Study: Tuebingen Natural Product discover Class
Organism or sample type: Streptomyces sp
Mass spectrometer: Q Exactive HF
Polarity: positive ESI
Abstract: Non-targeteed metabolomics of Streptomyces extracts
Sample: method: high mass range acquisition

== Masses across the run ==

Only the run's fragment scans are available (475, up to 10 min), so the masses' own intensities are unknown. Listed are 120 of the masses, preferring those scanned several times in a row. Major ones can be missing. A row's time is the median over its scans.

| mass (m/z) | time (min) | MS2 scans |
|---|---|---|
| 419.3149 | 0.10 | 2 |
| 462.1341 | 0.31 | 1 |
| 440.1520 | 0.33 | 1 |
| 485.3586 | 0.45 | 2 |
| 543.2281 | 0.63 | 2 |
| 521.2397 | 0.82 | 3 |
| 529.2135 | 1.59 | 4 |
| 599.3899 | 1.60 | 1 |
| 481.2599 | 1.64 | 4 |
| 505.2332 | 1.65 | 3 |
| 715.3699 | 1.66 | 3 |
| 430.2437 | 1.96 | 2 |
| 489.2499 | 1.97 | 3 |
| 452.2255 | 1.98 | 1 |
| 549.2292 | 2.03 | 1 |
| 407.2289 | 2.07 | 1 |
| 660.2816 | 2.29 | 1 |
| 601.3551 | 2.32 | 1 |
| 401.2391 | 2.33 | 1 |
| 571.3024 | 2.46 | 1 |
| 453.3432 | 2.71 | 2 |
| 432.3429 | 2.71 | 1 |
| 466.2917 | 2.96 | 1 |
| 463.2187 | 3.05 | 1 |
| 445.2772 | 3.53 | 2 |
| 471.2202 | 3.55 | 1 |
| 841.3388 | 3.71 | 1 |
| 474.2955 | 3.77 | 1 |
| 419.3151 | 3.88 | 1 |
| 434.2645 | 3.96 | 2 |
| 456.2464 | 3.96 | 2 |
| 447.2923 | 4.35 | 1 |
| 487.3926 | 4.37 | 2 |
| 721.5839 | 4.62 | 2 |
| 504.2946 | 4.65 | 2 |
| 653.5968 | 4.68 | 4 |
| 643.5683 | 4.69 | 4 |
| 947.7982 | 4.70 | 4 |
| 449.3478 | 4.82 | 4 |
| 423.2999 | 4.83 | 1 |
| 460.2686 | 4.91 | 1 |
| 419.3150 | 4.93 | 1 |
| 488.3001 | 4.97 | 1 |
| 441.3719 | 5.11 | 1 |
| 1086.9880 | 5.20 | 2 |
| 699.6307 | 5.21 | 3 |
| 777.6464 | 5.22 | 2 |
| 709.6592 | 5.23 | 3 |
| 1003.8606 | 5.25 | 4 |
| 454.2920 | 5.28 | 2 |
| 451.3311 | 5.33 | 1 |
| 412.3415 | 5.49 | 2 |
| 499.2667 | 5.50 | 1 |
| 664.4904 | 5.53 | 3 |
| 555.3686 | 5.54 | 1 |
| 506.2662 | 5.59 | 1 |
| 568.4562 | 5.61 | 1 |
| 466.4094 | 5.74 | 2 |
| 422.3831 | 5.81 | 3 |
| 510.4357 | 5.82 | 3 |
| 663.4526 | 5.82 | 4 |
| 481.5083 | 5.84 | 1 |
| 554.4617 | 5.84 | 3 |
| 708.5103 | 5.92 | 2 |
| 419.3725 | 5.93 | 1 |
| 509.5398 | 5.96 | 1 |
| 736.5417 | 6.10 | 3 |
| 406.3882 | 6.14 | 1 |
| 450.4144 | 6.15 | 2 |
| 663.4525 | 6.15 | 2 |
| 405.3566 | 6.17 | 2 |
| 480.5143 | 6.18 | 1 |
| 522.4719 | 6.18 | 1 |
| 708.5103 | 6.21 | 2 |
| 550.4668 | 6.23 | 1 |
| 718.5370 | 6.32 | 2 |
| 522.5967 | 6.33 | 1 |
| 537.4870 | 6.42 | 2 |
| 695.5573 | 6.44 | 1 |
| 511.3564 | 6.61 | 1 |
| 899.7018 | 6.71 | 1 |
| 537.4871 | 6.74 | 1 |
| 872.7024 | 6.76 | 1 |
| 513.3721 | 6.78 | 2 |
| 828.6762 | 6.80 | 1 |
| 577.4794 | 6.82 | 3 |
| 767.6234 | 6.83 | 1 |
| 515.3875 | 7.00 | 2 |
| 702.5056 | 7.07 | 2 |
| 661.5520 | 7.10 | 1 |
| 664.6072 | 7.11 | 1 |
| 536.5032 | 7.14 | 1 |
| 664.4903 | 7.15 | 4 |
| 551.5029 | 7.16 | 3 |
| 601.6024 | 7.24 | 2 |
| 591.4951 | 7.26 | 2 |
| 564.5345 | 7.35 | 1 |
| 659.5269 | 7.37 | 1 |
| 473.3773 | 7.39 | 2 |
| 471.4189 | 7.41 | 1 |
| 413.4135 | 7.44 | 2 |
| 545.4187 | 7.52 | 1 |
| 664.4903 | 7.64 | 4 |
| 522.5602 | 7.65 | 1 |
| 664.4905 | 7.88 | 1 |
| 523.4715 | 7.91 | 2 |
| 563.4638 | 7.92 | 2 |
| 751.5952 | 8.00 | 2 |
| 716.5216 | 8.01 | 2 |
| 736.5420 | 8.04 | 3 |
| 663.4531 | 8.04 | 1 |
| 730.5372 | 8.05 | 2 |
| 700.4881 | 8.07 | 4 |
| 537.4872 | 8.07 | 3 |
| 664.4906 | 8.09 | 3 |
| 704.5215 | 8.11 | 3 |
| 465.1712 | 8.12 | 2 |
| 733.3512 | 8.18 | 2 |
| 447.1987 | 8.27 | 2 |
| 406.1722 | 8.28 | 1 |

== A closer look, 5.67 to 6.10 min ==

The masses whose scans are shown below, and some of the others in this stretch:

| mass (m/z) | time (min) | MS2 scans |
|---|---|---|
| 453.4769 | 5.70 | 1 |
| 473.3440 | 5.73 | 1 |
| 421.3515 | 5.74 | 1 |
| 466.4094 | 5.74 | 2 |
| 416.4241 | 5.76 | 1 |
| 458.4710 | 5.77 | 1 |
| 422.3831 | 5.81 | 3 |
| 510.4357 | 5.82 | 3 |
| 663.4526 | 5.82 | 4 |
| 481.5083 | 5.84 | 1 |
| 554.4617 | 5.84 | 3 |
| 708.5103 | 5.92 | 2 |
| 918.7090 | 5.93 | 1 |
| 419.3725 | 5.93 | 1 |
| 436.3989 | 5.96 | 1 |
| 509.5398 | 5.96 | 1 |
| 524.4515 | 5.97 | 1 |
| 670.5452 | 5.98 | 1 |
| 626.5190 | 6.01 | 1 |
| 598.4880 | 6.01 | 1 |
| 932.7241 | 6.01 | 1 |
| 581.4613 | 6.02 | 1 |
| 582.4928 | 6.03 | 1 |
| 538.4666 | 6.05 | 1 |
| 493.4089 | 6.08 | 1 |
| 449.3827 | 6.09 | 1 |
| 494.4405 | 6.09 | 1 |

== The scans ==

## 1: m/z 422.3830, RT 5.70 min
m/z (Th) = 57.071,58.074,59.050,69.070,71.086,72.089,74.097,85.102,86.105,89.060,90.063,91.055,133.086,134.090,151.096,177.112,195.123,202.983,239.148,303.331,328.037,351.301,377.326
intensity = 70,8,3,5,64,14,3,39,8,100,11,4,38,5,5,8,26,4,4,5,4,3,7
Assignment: [M+NH4]+ of C23H48O5; a weak lead is 2-[2-[2-(2-pentadecoxyethoxy)ethoxy]ethoxy]ethanol, CCCCCCCCCCCCCCCOCCOCCOCCOCCO or something close to it. Confidence 0.58. Class: Organooxygen compounds.
Annotated peaks:
  377.326 C21H45O5+ loss of C2H7N
  195.123 C8H19O5+
  151.096 C6H15O4+
  85.102 C6H13+
  71.086 C5H11+
  69.070 C5H9+
  57.071 C4H9+

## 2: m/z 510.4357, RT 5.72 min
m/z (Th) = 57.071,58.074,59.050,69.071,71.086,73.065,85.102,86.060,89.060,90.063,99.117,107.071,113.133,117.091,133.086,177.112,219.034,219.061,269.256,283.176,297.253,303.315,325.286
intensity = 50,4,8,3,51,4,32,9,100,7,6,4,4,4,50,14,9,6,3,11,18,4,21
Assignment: [M+NH4]+ of C27H56O7; a weak lead is CCCCCCCCCCCCCCCOCCOCCOCCOCCOCCOCCO or something close to it. Confidence 0.62. Class: Organooxygen compounds.
Annotated peaks:
  283.176 C12H27O7+
  117.091 C6H13O2+
  107.071 C4H11O3+
  99.117 C7H15+
  85.102 C6H13+
  73.065 C4H9O+
  71.086 C5H11+
  59.050 C3H7O+
  57.071 C4H9+

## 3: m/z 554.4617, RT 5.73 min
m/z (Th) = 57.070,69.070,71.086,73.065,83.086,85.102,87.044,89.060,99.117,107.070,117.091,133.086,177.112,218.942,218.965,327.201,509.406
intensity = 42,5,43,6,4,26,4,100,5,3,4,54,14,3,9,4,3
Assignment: [M+NH4]+ of C29H60O8; a weak lead is CCCCCCCCCCCCCCCOCCOCCOCCOCCOCCOCCOCCO or something close to it. Confidence 0.63. Class: Organooxygen compounds.
Annotated peaks:
  99.117 C7H15+
  87.044 C4H7O2+
  85.102 C6H13+
  73.065 C4H9O+
  71.086 C5H11+
  69.070 C5H9+
  57.070 C4H9+

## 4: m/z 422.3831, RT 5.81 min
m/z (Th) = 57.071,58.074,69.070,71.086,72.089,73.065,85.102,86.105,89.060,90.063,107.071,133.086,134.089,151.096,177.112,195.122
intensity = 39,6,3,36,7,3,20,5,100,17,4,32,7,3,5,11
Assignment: [M+NH4]+ of C23H48O5; a weak lead is 2-[2-[2-(2-pentadecoxyethoxy)ethoxy]ethoxy]ethanol, CCCCCCCCCCCCCCCOCCOCCOCCOCCO or something close to it. Confidence 0.60. Class: Organooxygen compounds.
Annotated peaks:
  195.122 C8H19O5+
  85.102 C6H13+
  71.086 C5H11+
  57.071 C4H9+

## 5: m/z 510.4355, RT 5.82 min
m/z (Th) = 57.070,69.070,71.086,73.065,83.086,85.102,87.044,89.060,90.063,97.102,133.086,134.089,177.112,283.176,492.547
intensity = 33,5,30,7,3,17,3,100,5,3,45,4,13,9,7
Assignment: [M+NH4]+ of C27H56O7; a weak lead is CCCCCCCCCCCCCCCOCCOCCOCCOCCOCCOCCO or something close to it. Confidence 0.63. Class: Organooxygen compounds.
Annotated peaks:
  283.176 C12H27O7+
  85.102 C6H13+
  73.065 C4H9O+
  71.086 C5H11+
  69.070 C5H9+
  57.070 C4H9+

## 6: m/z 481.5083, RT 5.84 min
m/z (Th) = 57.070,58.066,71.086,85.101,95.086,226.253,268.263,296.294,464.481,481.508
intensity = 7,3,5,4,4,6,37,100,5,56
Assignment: C31H65N2O+; most likely C31H64N2O as [M+H]+. No structure assigned. Confidence 0.91.
Annotated peaks:
  481.508 precursor
  296.294 C19H38NO+
  226.253 C15H32N+
  95.086 C7H11+
  71.086 C5H11+
  57.070 C4H9+

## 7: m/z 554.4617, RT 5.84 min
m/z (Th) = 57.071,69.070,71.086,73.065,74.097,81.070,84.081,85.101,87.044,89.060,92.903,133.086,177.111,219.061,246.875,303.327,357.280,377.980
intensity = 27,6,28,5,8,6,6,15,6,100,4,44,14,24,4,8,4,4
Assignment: [M+NH4]+ of C29H60O8; a weak lead is CCCCCCCCCCCCCCCOCCOCCOCCOCCOCCOCCOCCO or something close to it. Confidence 0.61. Class: Organooxygen compounds.
Annotated peaks:
  87.044 C4H7O2+
  85.101 C6H13+
  81.070 C6H9+
  73.065 C4H9O+
  71.086 C5H11+
  69.070 C5H9+
  57.071 C4H9+

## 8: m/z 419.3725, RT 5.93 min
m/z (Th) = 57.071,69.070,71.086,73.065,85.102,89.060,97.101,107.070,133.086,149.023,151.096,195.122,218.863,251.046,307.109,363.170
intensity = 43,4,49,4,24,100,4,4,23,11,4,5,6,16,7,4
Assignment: C24H51O5+; most likely C24H50O5 as [M+H]+. No structure assigned. Confidence 0.96. Class: Organooxygen compounds.
Annotated peaks:
  195.122 C8H19O5+
  97.101 C7H13+
  85.102 C6H13+
  71.086 C5H11+
  69.070 C5H9+
  57.071 C4H9+

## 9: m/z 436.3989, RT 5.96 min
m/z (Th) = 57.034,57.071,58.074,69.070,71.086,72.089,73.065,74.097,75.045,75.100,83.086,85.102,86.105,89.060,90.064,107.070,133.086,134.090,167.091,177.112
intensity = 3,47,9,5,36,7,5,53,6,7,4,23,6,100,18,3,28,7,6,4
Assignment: Elutes with scan 8, and together they fit one molecule, C24H50O5, as [M+H]+ there and [M+NH4]+ here. So this ion is probably C24H54NO5+.
Annotated peaks:
  167.091 C6H15O5+
  85.102 C6H13+
  75.045 C3H7O2+
  73.065 C4H9O+
  71.086 C5H11+
  69.070 C5H9+
  57.071 C4H9+

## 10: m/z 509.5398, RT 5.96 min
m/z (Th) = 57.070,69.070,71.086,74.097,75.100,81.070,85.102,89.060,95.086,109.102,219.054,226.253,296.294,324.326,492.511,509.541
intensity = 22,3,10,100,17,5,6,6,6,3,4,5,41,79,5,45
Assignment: C33H69N2O+; most likely C33H68N2O as [M+H]+. No structure assigned. Confidence 0.75.
Annotated peaks:
  509.541 precursor
  324.326 C21H42NO+
  296.294 C19H38NO+
  226.253 C15H32N+
  95.086 C7H11+
  85.102 C6H13+
  81.070 C6H9+
  74.097 C4H12N+
  71.086 C5H11+
  57.070 C4H9+

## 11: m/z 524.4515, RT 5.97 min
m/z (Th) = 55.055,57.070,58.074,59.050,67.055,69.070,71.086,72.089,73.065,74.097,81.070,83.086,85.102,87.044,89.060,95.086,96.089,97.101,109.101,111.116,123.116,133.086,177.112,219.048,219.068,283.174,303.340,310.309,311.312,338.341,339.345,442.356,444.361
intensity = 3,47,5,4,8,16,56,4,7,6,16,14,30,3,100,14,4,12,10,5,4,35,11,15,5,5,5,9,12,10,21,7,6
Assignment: C28H62NO7+; most likely C28H58O7 as [M+NH4]+. No structure assigned. Confidence 0.92. Class: Organooxygen compounds.
Ranked candidates for C28H58O7 [M+NH4]+:
  CCCCCCCCCCCCCCCCOCCOCCOCCOCCOCCOCCO, p=60%
  none of these, p=40%
Annotated peaks:
  111.116 C8H15+
  109.101 C8H13+
  97.101 C7H13+
  95.086 C7H11+
  85.102 C6H13+
  83.086 C6H11+
  81.070 C6H9+
  73.065 C4H9O+
  71.086 C5H11+
  69.070 C5H9+
  67.055 C5H7+
  59.050 C3H7O+
  57.070 C4H9+

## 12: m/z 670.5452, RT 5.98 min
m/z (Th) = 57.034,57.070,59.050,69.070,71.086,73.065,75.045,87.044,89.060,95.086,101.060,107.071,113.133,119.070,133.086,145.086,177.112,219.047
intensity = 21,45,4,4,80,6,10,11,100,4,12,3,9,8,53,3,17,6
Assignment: [M+NH4]+ of C35H72O10; a weak lead is CCCCCCCCCCCCCCCCCOCCOCCOCCOCCOCCOCCOCCOCCOCCO or something close to it. Confidence 0.52. Class: Glycerolipids.
Annotated peaks:
  119.070 C5H11O3+
  113.133 C8H17+
  101.060 C5H9O2+
  87.044 C4H7O2+
  75.045 C3H7O2+
  73.065 C4H9O+
  71.086 C5H11+
  59.050 C3H7O+
  57.070 C4H9+
  57.034 C3H5O+

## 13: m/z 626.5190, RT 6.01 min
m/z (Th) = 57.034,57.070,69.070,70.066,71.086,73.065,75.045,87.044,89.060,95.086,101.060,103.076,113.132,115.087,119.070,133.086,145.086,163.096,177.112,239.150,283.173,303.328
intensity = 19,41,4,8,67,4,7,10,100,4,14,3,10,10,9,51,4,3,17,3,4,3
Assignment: [M+NH4]+ of C33H68O9; a weak lead is CCCCCCCCCCCCCCCCCOCCOCCOCCOCCOCCOCCOCCOCCO or something close to it. Confidence 0.52. Class: Glycerolipids.
Annotated peaks:
  119.070 C5H11O3+
  113.132 C8H17+
  101.060 C5H9O2+
  95.086 C7H11+
  87.044 C4H7O2+
  75.045 C3H7O2+
  73.065 C4H9O+
  71.086 C5H11+
  57.070 C4H9+
  57.034 C3H5O+

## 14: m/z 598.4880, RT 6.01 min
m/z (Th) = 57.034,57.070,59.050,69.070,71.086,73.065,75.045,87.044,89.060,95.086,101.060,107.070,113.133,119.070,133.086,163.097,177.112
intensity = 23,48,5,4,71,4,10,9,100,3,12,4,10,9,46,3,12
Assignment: [M+NH4]+ of C31H64O9; a weak lead is CCCCCCCCCCCCCCCOCCOCCOCCOCCOCCOCCOCCOCCO or something close to it. Confidence 0.50.
Annotated peaks:
  119.070 C5H11O3+
  113.133 C8H17+
  107.070 C4H11O3+
  101.060 C5H9O2+
  87.044 C4H7O2+
  75.045 C3H7O2+
  73.065 C4H9O+
  71.086 C5H11+
  59.050 C3H7O+
  57.070 C4H9+
  57.034 C3H5O+

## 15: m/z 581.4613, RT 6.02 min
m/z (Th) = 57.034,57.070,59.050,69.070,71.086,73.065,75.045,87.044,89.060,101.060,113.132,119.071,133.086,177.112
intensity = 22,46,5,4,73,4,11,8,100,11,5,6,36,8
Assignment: Comes out with scan 14, and together they fit one molecule, C31H64O9, as [M+NH4]+ there and [M+H]+ here. So this ion is probably C31H65O9+.
Annotated peaks:
  119.071 C5H11O3+
  113.132 C8H17+
  101.060 C5H9O2+
  87.044 C4H7O2+
  75.045 C3H7O2+
  73.065 C4H9O+
  71.086 C5H11+
  59.050 C3H7O+
  57.070 C4H9+
  57.034 C3H5O+

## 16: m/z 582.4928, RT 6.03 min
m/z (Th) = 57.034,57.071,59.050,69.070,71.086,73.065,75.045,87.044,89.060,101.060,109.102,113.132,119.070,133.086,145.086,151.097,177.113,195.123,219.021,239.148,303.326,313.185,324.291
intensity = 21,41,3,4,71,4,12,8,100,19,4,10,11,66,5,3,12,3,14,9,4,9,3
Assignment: [M+NH4]+ of C31H64O8; a weak lead is CCCCCCCCCCCCCCCCCOCCOCCOCCOCCOCCOCCOCCO or something close to it. Confidence 0.51.
Annotated peaks:
  313.185 C13H29O8+
  239.148 C10H23O6+
  145.086 C7H13O3+
  119.070 C5H11O3+
  113.132 C8H17+
  109.102 C8H13+
  101.060 C5H9O2+
  87.044 C4H7O2+
  75.045 C3H7O2+
  71.086 C5H11+
  69.070 C5H9+
  57.071 C4H9+
  57.034 C3H5O+

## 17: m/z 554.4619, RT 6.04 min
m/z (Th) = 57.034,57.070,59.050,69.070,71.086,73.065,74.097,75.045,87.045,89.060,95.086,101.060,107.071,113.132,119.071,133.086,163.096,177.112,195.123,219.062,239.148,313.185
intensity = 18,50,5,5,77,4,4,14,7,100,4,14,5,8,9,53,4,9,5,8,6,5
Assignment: [M+NH4]+ of C29H60O8; a weak lead is CCCCCCCCCCCCCCCOCCOCCOCCOCCOCCOCCOCCO or something close to it. Confidence 0.51.
Annotated peaks:
  239.148 C10H23O6+
  195.123 C8H19O5+
  119.071 C5H11O3+
  113.132 C8H17+
  107.071 C4H11O3+
  101.060 C5H9O2+
  95.086 C7H11+
  87.045 C4H7O2+
  75.045 C3H7O2+
  71.086 C5H11+
  69.070 C5H9+
  59.050 C3H7O+
  57.070 C4H9+
  57.034 C3H5O+

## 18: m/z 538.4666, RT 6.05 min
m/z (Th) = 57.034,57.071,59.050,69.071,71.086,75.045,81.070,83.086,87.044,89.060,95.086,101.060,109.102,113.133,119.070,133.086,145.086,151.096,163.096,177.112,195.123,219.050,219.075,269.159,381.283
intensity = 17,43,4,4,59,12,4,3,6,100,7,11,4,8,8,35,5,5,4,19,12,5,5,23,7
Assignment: [M+NH4]+ of C29H60O7; a weak lead is CCCCCCCCCCCCCCCCCOCCOCCOCCOCCOCCOCCO or something close to it. Confidence 0.51.
Annotated peaks:
  269.159 C11H25O7+
  195.123 C8H19O5+
  163.096 C7H15O4+
  151.096 C6H15O4+
  145.086 C7H13O3+
  119.070 C5H11O3+
  113.133 C8H17+
  101.060 C5H9O2+
  95.086 C7H11+
  87.044 C4H7O2+
  81.070 C6H9+
  75.045 C3H7O2+
  71.086 C5H11+
  69.071 C5H9+
  57.071 C4H9+
  57.034 C3H5O+

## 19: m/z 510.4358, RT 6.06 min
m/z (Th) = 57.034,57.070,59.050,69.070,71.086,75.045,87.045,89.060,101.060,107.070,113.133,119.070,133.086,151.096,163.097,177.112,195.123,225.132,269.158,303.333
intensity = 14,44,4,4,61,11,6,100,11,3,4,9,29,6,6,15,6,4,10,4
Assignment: [M+NH4]+ of C27H56O7; a weak lead is CCCCCCCCCCCCCCCOCCOCCOCCOCCOCCOCCO or something close to it. Confidence 0.52.
Annotated peaks:
  195.123 C8H19O5+
  163.097 C7H15O4+
  151.096 C6H15O4+
  119.070 C5H11O3+
  113.133 C8H17+
  101.060 C5H9O2+
  87.045 C4H7O2+
  75.045 C3H7O2+
  71.086 C5H11+
  69.070 C5H9+
  57.070 C4H9+
  57.034 C3H5O+

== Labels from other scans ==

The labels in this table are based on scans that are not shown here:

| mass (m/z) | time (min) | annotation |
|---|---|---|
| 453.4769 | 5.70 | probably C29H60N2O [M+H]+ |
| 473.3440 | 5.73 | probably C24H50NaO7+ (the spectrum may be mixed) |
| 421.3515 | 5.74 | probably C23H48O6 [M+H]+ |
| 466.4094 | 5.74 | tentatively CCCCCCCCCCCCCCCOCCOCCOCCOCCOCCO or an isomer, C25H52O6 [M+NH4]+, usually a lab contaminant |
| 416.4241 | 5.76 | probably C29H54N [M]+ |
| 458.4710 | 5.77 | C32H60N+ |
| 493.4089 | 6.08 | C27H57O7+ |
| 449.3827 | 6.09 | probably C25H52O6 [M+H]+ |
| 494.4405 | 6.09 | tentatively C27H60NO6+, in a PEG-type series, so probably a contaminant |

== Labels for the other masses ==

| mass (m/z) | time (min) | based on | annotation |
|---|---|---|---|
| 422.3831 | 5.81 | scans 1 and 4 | tentatively 2-[2-[2-(2-pentadecoxyethoxy)ethoxy]ethoxy]ethanol or an isomer, C23H48O5 [M+NH4]+, usually a lab contaminant |
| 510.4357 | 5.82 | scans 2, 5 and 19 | tentatively CCCCCCCCCCCCCCCOCCOCCOCCOCCOCCOCCO or an isomer, C27H56O7 [M+NH4]+, usually a lab contaminant |
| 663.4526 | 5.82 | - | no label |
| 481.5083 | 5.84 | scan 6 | probably C31H64N2O [M+H]+ |
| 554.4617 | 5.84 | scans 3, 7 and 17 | tentatively CCCCCCCCCCCCCCCOCCOCCOCCOCCOCCOCCOCCO or an isomer, C29H60O8 [M+NH4]+, usually a lab contaminant |
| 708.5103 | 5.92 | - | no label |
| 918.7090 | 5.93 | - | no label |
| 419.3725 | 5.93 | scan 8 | probably C24H50O5 [M+H]+ |
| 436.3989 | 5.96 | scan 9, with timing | probably [M+NH4]+ of the molecule that gives 419.3725 (C24H50O5) |
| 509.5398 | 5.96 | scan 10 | probably C33H68N2O [M+H]+ |
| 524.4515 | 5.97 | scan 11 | probably C28H58O7 [M+NH4]+ |
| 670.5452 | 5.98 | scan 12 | tentatively CCCCCCCCCCCCCCCCCOCCOCCOCCOCCOCCOCCOCCOCCOCCO or an isomer, C35H72O10 [M+NH4]+, usually a lab contaminant |
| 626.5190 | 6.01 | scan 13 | tentatively CCCCCCCCCCCCCCCCCOCCOCCOCCOCCOCCOCCOCCOCCO or an isomer, C33H68O9 [M+NH4]+, usually a lab contaminant |
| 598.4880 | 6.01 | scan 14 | tentatively CCCCCCCCCCCCCCCOCCOCCOCCOCCOCCOCCOCCOCCO or an isomer, C31H64O9 [M+NH4]+, usually a lab contaminant |
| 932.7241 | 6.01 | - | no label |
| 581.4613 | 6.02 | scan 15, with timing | probably [M+H]+ of the molecule that gives 598.4880 (tentatively CCCCCCCCCCCCCCCOCCOCCOCCOCCOCCOCCOCCOCCO or an isomer), usually a lab contaminant |
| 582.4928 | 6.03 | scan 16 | tentatively CCCCCCCCCCCCCCCCCOCCOCCOCCOCCOCCOCCOCCO or an isomer, C31H64O8 [M+NH4]+, usually a lab contaminant |
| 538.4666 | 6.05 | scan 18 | tentatively CCCCCCCCCCCCCCCCCOCCOCCOCCOCCOCCOCCO or an isomer, C29H60O7 [M+NH4]+, usually a lab contaminant |

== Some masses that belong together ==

- At 5.93 min, 2 masses probably come from one molecule, C24H50O5: 419.3725 [M+H]+ and 436.3989 [M+NH4]+.
- At 6.01 min, 2 masses probably come from one molecule, tentatively CCCCCCCCCCCCCCCOCCOCCOCCOCCOCCOCCOCCOCCO or an isomer (C31H64O9), usually a lab contaminant: 598.4880 [M+NH4]+ and 581.4613 [M+H]+.